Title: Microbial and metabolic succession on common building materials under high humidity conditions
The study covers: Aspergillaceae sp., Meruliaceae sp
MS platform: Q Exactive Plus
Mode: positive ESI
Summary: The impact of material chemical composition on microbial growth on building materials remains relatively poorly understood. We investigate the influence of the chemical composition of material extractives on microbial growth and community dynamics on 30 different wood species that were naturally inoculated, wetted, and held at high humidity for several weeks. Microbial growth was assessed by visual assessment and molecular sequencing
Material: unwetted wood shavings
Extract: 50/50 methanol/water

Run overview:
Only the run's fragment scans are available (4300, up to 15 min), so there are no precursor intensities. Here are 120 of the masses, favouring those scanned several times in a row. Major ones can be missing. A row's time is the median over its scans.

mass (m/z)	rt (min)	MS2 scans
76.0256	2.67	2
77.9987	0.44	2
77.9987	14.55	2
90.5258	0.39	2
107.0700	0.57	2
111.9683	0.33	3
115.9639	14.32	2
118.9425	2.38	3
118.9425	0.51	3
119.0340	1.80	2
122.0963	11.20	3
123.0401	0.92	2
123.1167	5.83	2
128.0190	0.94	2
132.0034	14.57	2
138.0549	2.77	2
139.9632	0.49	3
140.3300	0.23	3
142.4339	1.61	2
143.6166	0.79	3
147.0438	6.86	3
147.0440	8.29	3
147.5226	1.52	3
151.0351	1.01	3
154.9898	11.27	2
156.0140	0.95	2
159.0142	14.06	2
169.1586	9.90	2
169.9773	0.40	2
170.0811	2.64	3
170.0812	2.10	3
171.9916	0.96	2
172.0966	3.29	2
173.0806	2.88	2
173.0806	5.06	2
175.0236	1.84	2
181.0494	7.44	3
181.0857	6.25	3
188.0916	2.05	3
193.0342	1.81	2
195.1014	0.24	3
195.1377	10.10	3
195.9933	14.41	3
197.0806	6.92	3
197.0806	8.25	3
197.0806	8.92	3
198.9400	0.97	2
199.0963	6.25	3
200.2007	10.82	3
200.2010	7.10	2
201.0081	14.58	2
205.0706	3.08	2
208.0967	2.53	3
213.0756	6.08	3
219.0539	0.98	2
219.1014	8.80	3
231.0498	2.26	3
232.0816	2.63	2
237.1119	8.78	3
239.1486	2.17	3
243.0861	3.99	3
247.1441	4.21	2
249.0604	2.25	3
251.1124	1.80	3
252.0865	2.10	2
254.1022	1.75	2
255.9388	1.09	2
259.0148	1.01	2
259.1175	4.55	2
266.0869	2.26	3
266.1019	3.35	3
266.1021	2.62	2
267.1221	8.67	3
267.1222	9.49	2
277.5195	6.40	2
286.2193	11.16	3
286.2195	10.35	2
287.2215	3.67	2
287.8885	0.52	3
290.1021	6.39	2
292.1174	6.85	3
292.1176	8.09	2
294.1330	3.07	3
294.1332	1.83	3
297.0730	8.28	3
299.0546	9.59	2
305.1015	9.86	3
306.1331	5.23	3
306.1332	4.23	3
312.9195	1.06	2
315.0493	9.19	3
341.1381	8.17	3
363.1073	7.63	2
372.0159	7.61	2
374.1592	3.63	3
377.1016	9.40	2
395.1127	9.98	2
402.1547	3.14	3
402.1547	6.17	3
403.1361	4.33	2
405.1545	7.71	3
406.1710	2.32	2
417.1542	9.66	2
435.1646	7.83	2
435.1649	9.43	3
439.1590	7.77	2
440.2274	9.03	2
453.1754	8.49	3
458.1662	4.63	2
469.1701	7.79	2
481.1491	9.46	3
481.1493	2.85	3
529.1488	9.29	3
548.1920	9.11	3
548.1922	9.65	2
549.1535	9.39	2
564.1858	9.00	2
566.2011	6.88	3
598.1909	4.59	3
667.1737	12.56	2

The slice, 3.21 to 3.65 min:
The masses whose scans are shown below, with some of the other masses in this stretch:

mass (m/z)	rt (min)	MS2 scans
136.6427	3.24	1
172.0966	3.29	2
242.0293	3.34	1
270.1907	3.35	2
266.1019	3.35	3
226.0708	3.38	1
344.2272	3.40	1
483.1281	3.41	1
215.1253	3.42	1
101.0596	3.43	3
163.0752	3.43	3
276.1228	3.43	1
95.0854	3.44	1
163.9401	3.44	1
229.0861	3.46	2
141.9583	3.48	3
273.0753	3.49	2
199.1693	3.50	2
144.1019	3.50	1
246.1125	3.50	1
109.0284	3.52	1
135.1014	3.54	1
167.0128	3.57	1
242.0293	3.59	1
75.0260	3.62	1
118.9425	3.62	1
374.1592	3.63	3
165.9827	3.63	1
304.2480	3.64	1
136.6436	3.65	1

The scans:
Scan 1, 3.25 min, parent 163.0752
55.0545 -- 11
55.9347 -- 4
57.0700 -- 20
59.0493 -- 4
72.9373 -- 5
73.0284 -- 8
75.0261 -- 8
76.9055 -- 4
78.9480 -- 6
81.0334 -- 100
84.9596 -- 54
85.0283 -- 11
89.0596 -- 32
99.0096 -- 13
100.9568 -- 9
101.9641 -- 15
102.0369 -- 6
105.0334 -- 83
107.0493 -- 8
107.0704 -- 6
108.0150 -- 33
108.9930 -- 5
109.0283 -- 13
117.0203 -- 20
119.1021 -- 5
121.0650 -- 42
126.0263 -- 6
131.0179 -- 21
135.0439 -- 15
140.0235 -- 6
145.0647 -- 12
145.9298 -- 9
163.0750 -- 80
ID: Likely formula C10H10O2 ([M+H]+, ion C10H11O2+). (p = 0.77).
Ranked candidates for C10H10O2 [M+H]+: Benzoylacetone, CC(=O)CC(=O)c1ccccc1: 0.23 | tricyclo[4.4.0.02,5]dec-8-ene-7,10-dione, O=C1C=CC(=O)C2C3CCC3C12: 0.09 | 2-(2H-pyran-4-yl)-2H-pyran, C1=COC(C2=CCOC=C2)C=C1: 0.07 | not listed: 0.61
Peak assignments: 55.0545 C4H7+ (loss of C6H4O2) | 73.0284 C3H5O2+ (loss of C7H6) | 81.0334 C5H5O+ (loss of C5H6O) | 85.0283 C4H5O2+ (loss of C6H6) | 105.0334 C7H5O+ (loss of C3H6O) | 107.0493 C7H7O+ (loss of C3H4O) | 109.0283 C6H5O2+ (loss of C4H6) | 121.0650 C8H9O+ (loss of C2H2O) | 135.0439 C8H7O2+ (loss of C2H4) | 145.0647 C10H9O+ (loss of H2O) | 163.0750 C10H11O2+ (precursor)

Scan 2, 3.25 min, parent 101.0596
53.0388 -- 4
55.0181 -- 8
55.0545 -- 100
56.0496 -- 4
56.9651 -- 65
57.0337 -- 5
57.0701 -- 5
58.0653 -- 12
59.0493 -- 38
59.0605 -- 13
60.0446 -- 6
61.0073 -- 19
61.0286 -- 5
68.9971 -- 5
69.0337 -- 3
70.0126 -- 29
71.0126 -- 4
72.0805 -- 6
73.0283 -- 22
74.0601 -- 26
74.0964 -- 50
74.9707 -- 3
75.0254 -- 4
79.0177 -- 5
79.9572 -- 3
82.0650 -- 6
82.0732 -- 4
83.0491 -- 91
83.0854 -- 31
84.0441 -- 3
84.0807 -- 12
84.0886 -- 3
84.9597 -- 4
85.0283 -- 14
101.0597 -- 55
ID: Losses from the precursor: H2O to 83.0491, C2H4 to 73.0283, C2H2O to 59.0493, CH2O2 to 55.0545. Small ions: 85.0283 C4H5O2+, 83.0491 C5H7O+, 73.0283 C3H5O2+, 60.0446 C2H6NO+, 59.0605 C2H7N2+, 59.0493 C3H7O+, 55.0545 C4H7+, 55.0181 C3H3O+.

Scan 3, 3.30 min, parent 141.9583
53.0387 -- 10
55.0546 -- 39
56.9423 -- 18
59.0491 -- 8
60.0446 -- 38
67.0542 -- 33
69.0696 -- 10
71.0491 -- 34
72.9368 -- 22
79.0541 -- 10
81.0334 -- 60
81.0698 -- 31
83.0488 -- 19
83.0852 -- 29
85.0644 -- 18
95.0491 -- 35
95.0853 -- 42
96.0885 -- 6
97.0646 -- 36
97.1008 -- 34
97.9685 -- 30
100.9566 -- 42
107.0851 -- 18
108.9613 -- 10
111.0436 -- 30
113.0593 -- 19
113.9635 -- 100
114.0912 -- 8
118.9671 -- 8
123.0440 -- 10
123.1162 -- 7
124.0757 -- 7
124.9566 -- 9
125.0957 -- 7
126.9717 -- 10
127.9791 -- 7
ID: Reads as iron adduct ion (FeC3H4NO2+). (p = 0.97)

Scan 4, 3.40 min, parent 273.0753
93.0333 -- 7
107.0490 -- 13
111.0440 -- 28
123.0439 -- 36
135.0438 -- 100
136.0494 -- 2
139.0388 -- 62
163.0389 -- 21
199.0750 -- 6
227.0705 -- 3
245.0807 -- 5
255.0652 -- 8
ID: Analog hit: Dihydrodaidzein | O=C1c2ccc(O)cc2OCC1c1ccc(O)cc1 | [M+H]+ | delta +15.9949 | +O. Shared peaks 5, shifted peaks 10. That gives C15H12O5 ([M+H]+). Probably an extra oxygen (hydroxylated or oxidized form); the site is not known. The scaffold is a hypothesis.
Peak assignments: 93.0333 C6H5O+ (loss of C9H8O4) | 107.0490 C7H7O+ (loss of C8H6O4) | 111.0440 C6H7O2+ (loss of C9H6O3) | 123.0439 C7H7O2+ (loss of C8H6O3) | 135.0438 C8H7O2+ (loss of C7H6O3) | 139.0388 C7H7O3+ (loss of C8H6O2) | 163.0389 C9H7O3+ (loss of C6H6O2) | 199.0750 C13H11O2+ (loss of C2H2O3) | 227.0705 C14H11O3+ (loss of CH2O2) | 245.0807 C14H13O4+ (loss of CO) | 255.0652 C15H11O4+ (loss of H2O)

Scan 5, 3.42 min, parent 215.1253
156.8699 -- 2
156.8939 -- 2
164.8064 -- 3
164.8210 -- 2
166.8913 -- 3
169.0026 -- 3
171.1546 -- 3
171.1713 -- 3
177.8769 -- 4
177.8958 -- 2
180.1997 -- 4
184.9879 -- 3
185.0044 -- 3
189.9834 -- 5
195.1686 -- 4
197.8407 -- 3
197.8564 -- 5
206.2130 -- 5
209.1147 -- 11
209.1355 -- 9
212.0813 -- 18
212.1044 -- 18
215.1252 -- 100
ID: The ion is C9H20NaO4+. Another ion of the same compound would help confirm this.

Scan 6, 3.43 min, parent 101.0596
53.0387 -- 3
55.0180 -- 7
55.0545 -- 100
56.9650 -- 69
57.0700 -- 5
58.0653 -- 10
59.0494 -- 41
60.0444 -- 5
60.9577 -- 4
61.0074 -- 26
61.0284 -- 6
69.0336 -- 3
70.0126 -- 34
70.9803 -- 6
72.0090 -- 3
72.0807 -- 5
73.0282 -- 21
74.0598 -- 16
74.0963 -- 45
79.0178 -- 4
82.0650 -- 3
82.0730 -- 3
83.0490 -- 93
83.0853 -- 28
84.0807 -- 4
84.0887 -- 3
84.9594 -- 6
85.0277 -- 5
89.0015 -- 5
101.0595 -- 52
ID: The ion is C5H9O2+. Possibly formed in the source. (p = 1.00).
Peak assignments: 55.0180 C3H3O+ (loss of C2H6O) | 55.0545 C4H7+ (loss of CH2O2) | 57.0700 C4H9+ (loss of CO2) | 59.0494 C3H7O+ (loss of C2H2O) | 61.0284 C2H5O2+ (loss of C3H4) | 73.0282 C3H5O2+ (loss of C2H4) | 83.0490 C5H7O+ (loss of H2O) | 85.0277 C4H5O2+ (loss of CH4) | 101.0595 C5H9O2+ (precursor)

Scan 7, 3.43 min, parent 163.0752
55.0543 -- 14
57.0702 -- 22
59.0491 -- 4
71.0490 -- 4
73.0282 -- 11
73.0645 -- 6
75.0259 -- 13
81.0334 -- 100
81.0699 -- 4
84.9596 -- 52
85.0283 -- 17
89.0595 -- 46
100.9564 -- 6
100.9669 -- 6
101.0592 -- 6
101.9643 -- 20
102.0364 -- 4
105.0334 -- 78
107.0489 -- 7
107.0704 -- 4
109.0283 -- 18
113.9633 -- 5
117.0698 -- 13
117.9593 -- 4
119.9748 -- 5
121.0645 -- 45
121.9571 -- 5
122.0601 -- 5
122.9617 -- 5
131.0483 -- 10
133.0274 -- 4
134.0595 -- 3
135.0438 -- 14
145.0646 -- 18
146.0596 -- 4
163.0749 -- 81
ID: The ion is C10H11O2+. (p = 1.00).
Ranked candidates for C10H10O2 [M+H]+: Benzoylacetone, CC(=O)CC(=O)c1ccccc1: 0.16 | tricyclo[5.2.1.02,6]dec-4-ene-3,9-dione, O=C1CC2CC1C1C(=O)C=CC21: 0.10 | 1,2-dihydronaphthalene-1,2-diol, OC1C=Cc2ccccc2C1O: 0.09 | tricyclo[5.2.1.02,6]dec-8-ene-3,10-dione, O=C1C2C=CC1C1C(=O)CCC21: 0.06 | tricyclo[5.2.1.02,6]dec-4-ene-3,8-dione, O=C1CC2CC1C1C=CC(=O)C21: 0.05 | not listed: 0.54
Peak assignments: 55.0543 C4H7+ (loss of C6H4O2) | 73.0282 C3H5O2+ (loss of C7H6) | 81.0334 C5H5O+ (loss of C5H6O) | 81.0699 C6H9+ (loss of C4H2O2) | 85.0283 C4H5O2+ (loss of C6H6) | 105.0334 C7H5O+ (loss of C3H6O) | 107.0489 C7H7O+ (loss of C3H4O) | 109.0283 C6H5O2+ (loss of C4H6) | 117.0698 C9H9+ (loss of CH2O2) | 121.0645 C8H9O+ (loss of C2H2O) | 131.0483 C9H7O+ (loss of CH4O) | 133.0274 C8H5O2+ (loss of C2H6) | 135.0438 C8H7O2+ (loss of C2H4) | 145.0646 C10H9O+ (loss of H2O) | 163.0749 C10H11O2+ (precursor)

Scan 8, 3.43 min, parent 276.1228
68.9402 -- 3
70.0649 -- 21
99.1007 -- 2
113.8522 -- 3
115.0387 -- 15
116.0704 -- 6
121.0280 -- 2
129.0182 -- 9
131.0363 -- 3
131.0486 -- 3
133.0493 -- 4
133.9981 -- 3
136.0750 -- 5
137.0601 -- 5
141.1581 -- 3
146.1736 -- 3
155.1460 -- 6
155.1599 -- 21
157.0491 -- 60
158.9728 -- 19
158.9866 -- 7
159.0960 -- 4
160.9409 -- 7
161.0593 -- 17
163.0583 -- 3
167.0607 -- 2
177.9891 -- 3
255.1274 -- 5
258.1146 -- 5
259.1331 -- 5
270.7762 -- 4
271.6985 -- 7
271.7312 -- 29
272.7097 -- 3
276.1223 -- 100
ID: Best ion formula, uncertain: C15H18NO4+. (p = 0.80). Class: Carboxylic acids and derivatives.
Peak assignments: 70.0649 C4H8N+ | 115.0387 C5H7O3+ (loss of C10H11NO) | 116.0704 C5H10NO2+ (loss of C10H8O2) | 121.0280 C7H5O2+ (loss of C8H13NO2) | 129.0182 C5H5O4+ (loss of C10H13N) | 131.0486 C9H7O+ (loss of C6H11NO3) | 133.0493 C5H9O4+ (loss of C10H9N) | 136.0750 C8H10NO+ (loss of C7H8O3) | 137.0601 C8H9O2+ (loss of C7H9NO2) | 157.0491 C7H9O4+ (loss of C8H9N) | 161.0593 C10H9O2+ (loss of C5H9NO2) | 276.1223 C15H18NO4+ (precursor)

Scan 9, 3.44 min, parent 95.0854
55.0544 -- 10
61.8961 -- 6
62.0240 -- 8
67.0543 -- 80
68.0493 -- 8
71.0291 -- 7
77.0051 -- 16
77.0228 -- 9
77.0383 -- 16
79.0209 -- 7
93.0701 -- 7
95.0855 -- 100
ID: The ion is C7H11+. Possibly formed in the source. (p = 1.00).
Peak assignments: 55.0544 C4H7+ (loss of C3H4) | 67.0543 C5H7+ (loss of C2H4) | 95.0855 C7H11+ (precursor)

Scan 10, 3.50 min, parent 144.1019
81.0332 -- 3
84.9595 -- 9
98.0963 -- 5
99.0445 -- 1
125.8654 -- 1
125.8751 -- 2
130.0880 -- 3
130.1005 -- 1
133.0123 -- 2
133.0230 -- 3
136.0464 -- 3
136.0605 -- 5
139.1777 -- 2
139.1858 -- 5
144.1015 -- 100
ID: The ion is C7H14NO2+.

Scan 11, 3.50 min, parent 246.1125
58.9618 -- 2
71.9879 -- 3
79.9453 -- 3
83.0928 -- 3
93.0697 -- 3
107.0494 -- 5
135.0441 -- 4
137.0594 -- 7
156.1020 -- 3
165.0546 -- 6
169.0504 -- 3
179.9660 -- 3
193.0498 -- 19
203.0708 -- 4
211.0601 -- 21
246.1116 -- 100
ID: The ion is C14H16NO3+. Another ion of the same compound would help confirm this.

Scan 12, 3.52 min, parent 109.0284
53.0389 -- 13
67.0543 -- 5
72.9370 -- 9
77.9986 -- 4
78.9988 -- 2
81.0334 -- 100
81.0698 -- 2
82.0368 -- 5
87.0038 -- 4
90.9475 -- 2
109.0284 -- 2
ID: The ion is C6H5O2+. Possibly formed in the source. (p = 1.00).
Peak assignments: 53.0389 C4H5+ (loss of C2O2) | 81.0334 C5H5O+ (loss of CO) | 109.0284 C6H5O2+ (precursor)

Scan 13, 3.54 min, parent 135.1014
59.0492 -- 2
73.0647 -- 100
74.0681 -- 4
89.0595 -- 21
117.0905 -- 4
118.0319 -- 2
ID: The ion is C6H15O3+. (p = 1.00).
Peak assignments: 73.0647 C4H9O+ (loss of C2H6O2) | 89.0595 C4H9O2+ (loss of C2H6O)

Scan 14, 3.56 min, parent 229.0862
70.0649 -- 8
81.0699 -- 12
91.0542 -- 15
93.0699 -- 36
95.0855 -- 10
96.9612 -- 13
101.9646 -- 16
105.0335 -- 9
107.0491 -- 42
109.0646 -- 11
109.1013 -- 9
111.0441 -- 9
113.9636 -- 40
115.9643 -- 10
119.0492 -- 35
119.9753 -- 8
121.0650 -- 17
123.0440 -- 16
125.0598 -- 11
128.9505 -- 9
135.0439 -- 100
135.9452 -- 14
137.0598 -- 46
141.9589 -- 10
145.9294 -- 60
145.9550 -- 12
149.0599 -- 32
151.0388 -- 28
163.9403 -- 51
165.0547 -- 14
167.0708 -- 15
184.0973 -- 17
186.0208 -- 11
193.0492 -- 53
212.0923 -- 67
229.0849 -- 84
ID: Likely formula C14H12O3 ([M+H]+, ion C14H13O3+). (p = 0.73).
Peak assignments: 81.0699 C6H9+ (loss of C8H4O3) | 91.0542 C7H7+ (loss of C7H6O3) | 93.0699 C7H9+ (loss of C7H4O3) | 105.0335 C7H5O+ (loss of C7H8O2) | 107.0491 C7H7O+ (loss of C7H6O2) | 109.0646 C7H9O+ (loss of C7H4O2) | 111.0441 C6H7O2+ (loss of C8H6O) | 119.0492 C8H7O+ (loss of C6H6O2) | 121.0650 C8H9O+ (loss of C6H4O2) | 123.0440 C7H7O2+ (loss of C7H6O) | 125.0598 C7H9O2+ (loss of C7H4O) | 135.0439 C8H7O2+ (loss of C6H6O) | 137.0598 C8H9O2+ (loss of C6H4O) | 149.0599 C9H9O2+ (loss of C5H4O) | 151.0388 C8H7O3+ (loss of C6H6) | 165.0547 C9H9O3+ (loss of C5H4) | 229.0849 C14H13O3+ (precursor)

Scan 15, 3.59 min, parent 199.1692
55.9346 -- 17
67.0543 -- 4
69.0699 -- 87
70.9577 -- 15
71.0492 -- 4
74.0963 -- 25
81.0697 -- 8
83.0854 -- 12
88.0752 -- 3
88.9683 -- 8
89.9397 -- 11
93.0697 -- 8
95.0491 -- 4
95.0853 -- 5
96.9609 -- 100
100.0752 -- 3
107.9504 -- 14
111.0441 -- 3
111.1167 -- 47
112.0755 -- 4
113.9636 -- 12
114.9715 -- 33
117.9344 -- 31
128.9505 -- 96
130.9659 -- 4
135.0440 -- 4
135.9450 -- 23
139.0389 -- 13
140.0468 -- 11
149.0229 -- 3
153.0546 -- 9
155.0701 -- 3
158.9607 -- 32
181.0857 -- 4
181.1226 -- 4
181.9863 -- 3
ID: Likely formula C12H22O2 ([M+H]+, ion C12H23O2+). Much of the strong signal is not assigned to this ion.

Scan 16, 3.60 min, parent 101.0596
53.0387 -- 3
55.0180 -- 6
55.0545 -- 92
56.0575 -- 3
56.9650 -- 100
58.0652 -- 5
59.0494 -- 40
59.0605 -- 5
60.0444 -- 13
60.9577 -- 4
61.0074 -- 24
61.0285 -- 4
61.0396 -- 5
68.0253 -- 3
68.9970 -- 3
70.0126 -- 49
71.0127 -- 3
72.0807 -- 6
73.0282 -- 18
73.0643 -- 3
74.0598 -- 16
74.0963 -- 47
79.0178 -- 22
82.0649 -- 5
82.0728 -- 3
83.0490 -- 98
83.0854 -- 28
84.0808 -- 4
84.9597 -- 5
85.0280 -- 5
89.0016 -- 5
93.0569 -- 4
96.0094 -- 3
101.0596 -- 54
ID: The ion is C5H9O2+. Possibly formed in the source.

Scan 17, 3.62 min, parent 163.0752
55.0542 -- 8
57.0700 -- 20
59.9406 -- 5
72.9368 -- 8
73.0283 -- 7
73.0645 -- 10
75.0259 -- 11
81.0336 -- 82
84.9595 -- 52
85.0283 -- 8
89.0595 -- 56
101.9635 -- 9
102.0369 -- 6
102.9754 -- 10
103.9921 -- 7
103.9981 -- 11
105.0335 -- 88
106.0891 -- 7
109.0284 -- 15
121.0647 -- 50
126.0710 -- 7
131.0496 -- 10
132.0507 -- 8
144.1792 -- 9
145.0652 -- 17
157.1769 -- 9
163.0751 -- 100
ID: The ion is C10H11O2+. (p = 1.00).
Peak assignments: 55.0542 C4H7+ (loss of C6H4O2) | 73.0283 C3H5O2+ (loss of C7H6) | 81.0336 C5H5O+ (loss of C5H6O) | 85.0283 C4H5O2+ (loss of C6H6) | 105.0335 C7H5O+ (loss of C3H6O) | 109.0284 C6H5O2+ (loss of C4H6) | 121.0647 C8H9O+ (loss of C2H2O) | 131.0496 C9H7O+ (loss of CH4O) | 145.0652 C10H9O+ (loss of H2O) | 163.0751 C10H11O2+ (precursor)

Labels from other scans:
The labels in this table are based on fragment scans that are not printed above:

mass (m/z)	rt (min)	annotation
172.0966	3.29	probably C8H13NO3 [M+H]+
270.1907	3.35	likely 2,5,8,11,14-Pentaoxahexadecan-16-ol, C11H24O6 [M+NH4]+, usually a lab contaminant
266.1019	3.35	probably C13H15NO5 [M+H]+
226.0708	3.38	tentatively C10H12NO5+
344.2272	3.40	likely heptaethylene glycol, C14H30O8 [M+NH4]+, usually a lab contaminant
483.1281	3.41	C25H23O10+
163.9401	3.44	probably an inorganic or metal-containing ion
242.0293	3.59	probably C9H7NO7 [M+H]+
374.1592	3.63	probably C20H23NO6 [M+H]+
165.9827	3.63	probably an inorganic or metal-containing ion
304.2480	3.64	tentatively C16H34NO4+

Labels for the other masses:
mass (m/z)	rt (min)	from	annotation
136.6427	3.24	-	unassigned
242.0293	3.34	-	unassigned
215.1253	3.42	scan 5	probably C9H20NaO4+
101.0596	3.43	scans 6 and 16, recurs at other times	C5H9O2+ (perhaps background, or a peak's tail)
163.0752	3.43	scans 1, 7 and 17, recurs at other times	probably C10H10O2 [M+H]+ (perhaps background, or a peak's tail)
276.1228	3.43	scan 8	tentatively C15H18NO4+
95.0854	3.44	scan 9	C7H11+
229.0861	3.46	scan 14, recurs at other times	probably C14H12O3 [M+H]+ (perhaps background, or a peak's tail)
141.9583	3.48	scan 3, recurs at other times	probably an iron adduct ion (perhaps background, or a peak's tail)
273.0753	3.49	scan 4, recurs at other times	probably C15H12O5 [M+H]+ (perhaps background, or a peak's tail)
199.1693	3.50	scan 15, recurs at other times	probably C12H22O2 [M+H]+ (the spectrum may be mixed) (perhaps background, or a peak's tail)
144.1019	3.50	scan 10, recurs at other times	probably C7H14NO2+ (perhaps background, or a peak's tail)
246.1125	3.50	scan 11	probably C14H16NO3+
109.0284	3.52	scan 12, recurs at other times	C6H5O2+ (perhaps background, or a peak's tail)
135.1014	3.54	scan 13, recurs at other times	C6H15O3+ (perhaps background, or a peak's tail)
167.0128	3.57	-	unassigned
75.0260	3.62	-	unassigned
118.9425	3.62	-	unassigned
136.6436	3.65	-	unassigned